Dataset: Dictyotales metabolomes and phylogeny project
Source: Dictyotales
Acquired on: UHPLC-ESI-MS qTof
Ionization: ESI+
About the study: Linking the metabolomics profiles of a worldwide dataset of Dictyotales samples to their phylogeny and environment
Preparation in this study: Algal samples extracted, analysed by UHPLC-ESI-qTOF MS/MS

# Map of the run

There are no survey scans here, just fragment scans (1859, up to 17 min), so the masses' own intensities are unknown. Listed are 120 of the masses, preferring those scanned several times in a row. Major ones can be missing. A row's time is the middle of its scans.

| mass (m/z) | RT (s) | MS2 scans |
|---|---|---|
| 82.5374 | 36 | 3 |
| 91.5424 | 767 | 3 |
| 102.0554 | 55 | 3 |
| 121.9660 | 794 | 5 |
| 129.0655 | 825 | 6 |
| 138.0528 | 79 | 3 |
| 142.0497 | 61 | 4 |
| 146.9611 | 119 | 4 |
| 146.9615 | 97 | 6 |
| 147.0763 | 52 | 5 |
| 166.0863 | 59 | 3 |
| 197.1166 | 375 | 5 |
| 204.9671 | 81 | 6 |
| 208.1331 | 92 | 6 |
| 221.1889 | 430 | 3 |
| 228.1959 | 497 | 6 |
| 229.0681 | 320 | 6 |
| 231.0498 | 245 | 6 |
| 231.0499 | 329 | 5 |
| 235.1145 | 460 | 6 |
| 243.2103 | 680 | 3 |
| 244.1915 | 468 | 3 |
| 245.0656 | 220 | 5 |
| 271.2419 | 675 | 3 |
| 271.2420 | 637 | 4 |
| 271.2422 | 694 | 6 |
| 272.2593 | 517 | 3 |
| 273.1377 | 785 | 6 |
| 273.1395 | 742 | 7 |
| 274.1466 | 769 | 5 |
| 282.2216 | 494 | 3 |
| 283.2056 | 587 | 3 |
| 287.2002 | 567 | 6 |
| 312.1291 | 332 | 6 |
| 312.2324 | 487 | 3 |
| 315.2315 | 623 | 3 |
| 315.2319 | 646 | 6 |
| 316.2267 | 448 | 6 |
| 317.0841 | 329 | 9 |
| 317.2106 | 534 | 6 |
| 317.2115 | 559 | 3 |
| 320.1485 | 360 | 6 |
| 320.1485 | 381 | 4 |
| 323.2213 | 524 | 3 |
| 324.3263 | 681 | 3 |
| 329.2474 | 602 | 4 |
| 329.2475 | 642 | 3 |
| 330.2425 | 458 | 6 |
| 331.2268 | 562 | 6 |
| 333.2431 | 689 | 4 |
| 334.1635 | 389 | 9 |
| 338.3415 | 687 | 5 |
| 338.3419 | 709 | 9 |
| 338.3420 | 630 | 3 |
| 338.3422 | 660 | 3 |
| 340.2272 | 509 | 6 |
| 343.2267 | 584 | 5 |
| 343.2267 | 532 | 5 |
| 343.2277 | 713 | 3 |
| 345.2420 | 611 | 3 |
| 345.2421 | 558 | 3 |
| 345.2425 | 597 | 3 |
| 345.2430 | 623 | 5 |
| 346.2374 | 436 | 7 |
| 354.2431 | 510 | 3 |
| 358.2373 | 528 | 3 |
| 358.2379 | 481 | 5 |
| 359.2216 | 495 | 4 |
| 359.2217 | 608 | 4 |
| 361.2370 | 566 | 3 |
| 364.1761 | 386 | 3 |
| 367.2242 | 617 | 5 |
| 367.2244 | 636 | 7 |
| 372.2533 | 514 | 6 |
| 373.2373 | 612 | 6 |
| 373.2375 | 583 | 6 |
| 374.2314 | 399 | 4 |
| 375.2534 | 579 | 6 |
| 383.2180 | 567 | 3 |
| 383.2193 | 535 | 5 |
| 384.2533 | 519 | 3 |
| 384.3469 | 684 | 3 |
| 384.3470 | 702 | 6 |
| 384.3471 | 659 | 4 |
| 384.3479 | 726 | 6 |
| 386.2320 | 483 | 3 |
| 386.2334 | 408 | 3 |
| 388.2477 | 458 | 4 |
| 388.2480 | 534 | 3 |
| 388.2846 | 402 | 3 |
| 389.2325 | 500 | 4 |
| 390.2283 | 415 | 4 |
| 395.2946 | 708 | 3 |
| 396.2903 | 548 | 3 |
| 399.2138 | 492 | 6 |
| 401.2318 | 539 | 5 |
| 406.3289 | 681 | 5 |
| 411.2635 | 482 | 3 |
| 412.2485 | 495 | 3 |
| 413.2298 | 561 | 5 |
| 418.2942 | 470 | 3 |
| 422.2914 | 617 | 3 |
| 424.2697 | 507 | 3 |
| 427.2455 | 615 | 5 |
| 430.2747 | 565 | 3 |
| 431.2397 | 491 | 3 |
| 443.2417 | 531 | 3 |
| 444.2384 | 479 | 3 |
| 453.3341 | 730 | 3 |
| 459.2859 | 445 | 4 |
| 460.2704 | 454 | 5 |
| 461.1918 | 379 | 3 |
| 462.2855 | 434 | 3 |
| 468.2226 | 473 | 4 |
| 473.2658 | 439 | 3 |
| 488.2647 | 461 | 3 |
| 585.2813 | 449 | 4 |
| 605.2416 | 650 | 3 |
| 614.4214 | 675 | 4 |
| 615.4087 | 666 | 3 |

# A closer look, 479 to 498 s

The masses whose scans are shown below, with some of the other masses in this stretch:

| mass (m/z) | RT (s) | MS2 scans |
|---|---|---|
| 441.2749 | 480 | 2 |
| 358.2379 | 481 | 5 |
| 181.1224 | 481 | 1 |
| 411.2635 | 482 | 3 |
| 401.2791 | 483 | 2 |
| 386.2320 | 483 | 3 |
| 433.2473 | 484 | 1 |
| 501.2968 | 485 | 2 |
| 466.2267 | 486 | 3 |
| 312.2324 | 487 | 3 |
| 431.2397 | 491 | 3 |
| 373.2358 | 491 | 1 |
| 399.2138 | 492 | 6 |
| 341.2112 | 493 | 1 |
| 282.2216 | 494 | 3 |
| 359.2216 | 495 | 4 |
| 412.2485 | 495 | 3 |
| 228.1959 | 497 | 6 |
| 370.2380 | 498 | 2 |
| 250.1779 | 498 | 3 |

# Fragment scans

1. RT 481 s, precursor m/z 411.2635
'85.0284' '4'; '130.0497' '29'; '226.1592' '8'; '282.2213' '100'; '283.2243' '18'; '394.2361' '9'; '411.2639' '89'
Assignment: The ion is best explained as C25H35N2O3+.

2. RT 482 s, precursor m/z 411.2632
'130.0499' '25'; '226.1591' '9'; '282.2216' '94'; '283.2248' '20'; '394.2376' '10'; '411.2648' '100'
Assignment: The ion is best explained as C25H35N2O3+.

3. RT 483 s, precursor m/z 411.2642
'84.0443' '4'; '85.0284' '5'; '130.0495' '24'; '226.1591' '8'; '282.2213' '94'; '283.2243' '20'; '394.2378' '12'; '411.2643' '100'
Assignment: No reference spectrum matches. Candidate ion formulas, none certain: C25H35N2O3+, score 0.82. Mass differences fit NH3 to 394.2378, C5H7NO3 to 282.2213. By mass alone: 130.0495 C5H8NO3+, 85.0284 C4H5O2+.

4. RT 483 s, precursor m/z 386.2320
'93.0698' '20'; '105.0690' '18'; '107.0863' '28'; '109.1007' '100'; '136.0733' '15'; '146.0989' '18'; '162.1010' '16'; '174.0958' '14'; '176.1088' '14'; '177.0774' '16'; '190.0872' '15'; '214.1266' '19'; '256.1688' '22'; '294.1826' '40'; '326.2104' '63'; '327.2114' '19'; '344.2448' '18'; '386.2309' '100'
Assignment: Best ion formula, uncertain: C23H32NO4+.

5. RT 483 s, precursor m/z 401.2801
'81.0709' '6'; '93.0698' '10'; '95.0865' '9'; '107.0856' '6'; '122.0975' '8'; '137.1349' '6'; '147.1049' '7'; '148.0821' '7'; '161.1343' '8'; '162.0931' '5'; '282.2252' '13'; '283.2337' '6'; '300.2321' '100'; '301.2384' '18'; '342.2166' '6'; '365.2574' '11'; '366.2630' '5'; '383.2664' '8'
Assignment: Best ion formula, uncertain: C24H37N2O3+.

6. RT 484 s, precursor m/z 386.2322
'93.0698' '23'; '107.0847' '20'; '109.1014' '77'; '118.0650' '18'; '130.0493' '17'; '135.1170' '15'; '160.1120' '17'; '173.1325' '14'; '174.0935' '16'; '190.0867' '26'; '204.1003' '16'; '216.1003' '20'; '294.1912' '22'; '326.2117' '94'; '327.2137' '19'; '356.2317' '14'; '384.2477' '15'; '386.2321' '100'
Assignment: Best ion formula, uncertain: C23H32NO4+.

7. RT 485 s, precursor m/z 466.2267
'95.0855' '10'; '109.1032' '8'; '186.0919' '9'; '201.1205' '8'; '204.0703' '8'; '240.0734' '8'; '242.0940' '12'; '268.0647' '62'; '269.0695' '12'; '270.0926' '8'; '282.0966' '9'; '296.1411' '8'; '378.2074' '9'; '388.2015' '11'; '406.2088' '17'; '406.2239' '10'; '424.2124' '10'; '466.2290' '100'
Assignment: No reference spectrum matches. No formula scored well. By mass alone: 95.0855 C7H11+.

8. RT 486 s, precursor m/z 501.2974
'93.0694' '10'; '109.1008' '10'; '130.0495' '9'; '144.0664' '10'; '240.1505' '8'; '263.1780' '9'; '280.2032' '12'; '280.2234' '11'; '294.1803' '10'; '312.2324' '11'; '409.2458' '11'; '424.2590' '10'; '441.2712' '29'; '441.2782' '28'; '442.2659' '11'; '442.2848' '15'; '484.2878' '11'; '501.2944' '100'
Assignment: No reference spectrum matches. No formula scored well. Mass differences fit C2H4O2 to 441.2782. By mass alone: 144.0664 C6H10NO3+, 130.0495 C5H8NO3+, 109.1008 C8H13+, 93.0694 C7H9+.

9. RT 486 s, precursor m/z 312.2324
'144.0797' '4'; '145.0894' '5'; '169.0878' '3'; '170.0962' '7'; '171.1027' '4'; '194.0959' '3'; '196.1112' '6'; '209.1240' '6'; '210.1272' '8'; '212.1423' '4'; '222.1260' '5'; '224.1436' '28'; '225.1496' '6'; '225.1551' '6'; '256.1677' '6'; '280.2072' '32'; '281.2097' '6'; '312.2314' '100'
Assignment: Ion formula C21H30NO+; adduct and structure open.

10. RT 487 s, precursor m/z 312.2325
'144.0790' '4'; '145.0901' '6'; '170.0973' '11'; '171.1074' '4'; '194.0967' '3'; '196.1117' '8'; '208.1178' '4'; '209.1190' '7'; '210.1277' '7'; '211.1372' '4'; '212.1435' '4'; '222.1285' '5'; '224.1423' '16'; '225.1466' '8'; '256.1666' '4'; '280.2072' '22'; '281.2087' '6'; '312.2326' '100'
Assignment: Ion formula C21H30NO+; adduct and structure open.

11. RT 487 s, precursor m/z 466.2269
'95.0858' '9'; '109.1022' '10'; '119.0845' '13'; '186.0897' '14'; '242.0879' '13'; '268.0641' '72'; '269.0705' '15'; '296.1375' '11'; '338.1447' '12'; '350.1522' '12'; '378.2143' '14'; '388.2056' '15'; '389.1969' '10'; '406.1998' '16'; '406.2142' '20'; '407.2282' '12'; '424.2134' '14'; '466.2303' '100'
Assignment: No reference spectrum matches. No formula scored well. By mass alone: 95.0858 C7H11+.

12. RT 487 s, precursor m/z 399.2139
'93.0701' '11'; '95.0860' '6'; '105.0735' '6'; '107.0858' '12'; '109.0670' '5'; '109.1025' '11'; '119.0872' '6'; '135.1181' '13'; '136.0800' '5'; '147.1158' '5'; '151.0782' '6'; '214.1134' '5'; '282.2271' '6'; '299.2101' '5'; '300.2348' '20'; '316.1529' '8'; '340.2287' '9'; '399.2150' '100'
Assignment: Best ion formula, uncertain: C22H32NaO5+.

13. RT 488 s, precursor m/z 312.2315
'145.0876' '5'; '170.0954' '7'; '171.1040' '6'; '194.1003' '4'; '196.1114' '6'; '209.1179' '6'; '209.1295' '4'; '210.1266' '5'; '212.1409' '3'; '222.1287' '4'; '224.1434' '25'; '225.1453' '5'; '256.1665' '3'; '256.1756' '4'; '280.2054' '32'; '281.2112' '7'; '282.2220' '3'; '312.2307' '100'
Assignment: Ion formula C21H30NO+; adduct and structure open.

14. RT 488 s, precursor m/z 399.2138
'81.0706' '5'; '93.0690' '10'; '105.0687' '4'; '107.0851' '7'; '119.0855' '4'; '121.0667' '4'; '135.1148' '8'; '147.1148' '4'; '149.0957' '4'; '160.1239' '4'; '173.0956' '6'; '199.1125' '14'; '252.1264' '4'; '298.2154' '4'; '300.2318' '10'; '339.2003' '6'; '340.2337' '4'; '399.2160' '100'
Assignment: Ion C22H32NaO5+, likely [M+Na]+ of C22H32O5; structure open.

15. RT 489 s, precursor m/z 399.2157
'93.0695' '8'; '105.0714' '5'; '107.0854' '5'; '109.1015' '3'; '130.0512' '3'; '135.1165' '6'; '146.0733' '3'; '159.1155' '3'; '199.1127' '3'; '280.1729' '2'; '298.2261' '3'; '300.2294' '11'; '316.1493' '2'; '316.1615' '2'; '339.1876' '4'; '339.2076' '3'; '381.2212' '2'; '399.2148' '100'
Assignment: Best ion formula, uncertain: C24H31O5+.

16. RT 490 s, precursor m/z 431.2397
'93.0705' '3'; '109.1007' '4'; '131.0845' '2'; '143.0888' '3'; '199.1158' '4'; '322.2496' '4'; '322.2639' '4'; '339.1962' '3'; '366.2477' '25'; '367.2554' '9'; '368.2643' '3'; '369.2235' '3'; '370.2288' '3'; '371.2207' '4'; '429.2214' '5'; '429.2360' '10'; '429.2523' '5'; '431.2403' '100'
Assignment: Best ion formula, uncertain: C23H36NaO6+.

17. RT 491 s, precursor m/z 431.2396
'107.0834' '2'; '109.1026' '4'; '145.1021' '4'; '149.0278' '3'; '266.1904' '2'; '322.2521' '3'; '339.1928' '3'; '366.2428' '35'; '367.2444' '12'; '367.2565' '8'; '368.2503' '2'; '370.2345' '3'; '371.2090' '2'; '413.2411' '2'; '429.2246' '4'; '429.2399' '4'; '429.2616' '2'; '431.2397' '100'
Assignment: Best ion formula, uncertain: C23H36NaO6+.

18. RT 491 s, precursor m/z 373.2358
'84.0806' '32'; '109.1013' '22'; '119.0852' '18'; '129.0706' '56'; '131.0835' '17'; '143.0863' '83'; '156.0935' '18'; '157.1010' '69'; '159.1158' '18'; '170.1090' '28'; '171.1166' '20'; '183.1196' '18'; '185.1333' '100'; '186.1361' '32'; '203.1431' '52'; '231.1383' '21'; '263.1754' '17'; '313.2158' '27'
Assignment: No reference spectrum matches. No formula scored well. Mass differences fit C2H4O2 to 313.2158. By mass alone: 157.1010 C12H13+, 143.0863 C11H11+, 129.0706 C10H9+, 109.1013 C8H13+, 84.0806 C5H10N+. Possible markers: 84.0806 (lysine or pipecolate immonium).

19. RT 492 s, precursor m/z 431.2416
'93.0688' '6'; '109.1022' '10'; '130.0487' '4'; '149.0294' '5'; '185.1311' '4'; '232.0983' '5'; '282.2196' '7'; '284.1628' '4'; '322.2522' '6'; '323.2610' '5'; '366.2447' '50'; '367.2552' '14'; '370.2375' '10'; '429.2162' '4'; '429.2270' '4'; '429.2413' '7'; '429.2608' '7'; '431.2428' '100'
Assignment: Best ion formula, uncertain: C23H36NaO6+. A better scan would help confirm this.

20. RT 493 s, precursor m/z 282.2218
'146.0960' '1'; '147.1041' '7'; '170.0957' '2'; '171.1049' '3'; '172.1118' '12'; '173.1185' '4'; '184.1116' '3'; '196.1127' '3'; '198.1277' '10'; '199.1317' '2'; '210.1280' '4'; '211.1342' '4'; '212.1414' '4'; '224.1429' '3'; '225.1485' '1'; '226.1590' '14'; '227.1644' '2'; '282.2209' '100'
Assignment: Ion formula C20H28N+; adduct and structure open.

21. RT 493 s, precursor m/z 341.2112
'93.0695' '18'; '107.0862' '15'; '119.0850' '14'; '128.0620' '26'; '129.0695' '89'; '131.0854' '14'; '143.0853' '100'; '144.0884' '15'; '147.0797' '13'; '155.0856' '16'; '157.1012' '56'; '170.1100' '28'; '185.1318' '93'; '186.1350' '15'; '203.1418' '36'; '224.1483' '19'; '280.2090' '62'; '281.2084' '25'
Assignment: Ion formula C22H29O3+; adduct and structure open.

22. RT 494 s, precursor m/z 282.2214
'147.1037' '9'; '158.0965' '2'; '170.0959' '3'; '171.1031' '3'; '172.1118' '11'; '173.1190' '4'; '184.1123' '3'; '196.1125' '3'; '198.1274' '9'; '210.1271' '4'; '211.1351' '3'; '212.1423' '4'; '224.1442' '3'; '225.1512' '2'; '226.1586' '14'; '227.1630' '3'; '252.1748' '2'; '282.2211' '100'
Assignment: Ion formula C20H28N+; adduct and structure open.

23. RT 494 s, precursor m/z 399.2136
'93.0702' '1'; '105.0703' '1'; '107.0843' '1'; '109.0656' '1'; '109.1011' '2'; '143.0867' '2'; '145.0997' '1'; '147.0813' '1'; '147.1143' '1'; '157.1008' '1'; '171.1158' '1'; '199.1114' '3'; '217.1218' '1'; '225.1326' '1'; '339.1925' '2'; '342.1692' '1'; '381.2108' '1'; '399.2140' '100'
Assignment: Ion C22H32NaO5+, likely [M+Na]+ of C22H32O5; structure open.

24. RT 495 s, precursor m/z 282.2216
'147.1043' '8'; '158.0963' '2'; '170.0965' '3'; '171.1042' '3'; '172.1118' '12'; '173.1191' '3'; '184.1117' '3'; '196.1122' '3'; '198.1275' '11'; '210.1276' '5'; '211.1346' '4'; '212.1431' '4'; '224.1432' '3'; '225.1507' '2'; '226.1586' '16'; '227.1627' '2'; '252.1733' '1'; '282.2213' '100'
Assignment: Ion formula C20H28N+; adduct and structure open.

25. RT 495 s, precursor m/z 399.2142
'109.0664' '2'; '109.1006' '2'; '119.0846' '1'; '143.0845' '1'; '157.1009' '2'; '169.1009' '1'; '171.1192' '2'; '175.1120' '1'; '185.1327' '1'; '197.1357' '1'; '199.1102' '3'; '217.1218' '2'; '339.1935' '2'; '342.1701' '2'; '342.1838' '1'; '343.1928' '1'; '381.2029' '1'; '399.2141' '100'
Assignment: Ion C22H32NaO5+, likely [M+Na]+ of C22H32O5; structure open.

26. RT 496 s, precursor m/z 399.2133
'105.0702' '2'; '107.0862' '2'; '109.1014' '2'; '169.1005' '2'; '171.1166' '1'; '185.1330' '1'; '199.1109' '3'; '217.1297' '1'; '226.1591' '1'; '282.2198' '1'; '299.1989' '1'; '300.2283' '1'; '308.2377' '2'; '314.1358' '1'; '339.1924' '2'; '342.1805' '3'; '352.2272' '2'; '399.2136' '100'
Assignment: Ion formula C22H32NaO5+; adduct and structure open.

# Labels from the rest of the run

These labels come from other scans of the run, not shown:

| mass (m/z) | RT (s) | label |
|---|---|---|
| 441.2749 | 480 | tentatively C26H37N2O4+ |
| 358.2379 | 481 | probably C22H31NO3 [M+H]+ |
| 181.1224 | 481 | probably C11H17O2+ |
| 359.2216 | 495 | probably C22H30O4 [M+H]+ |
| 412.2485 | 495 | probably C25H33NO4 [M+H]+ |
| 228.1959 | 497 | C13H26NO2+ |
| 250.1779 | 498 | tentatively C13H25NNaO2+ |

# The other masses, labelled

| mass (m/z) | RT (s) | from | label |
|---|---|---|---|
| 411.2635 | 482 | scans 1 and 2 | C25H35N2O3+ |
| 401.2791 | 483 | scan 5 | tentatively C24H37N2O3+ |
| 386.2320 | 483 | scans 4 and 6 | tentatively C23H32NO4+ |
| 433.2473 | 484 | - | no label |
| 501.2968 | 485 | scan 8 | no label |
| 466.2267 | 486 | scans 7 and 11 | no label |
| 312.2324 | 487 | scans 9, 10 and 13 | C21H30NO+ |
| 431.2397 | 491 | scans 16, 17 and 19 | tentatively C23H36NaO6+ |
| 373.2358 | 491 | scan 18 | no label |
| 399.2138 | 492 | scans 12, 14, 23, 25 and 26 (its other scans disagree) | probably C22H32O5 [M+Na]+ |
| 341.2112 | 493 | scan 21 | C22H29O3+ |
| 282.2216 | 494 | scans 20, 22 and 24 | C20H28N+ |
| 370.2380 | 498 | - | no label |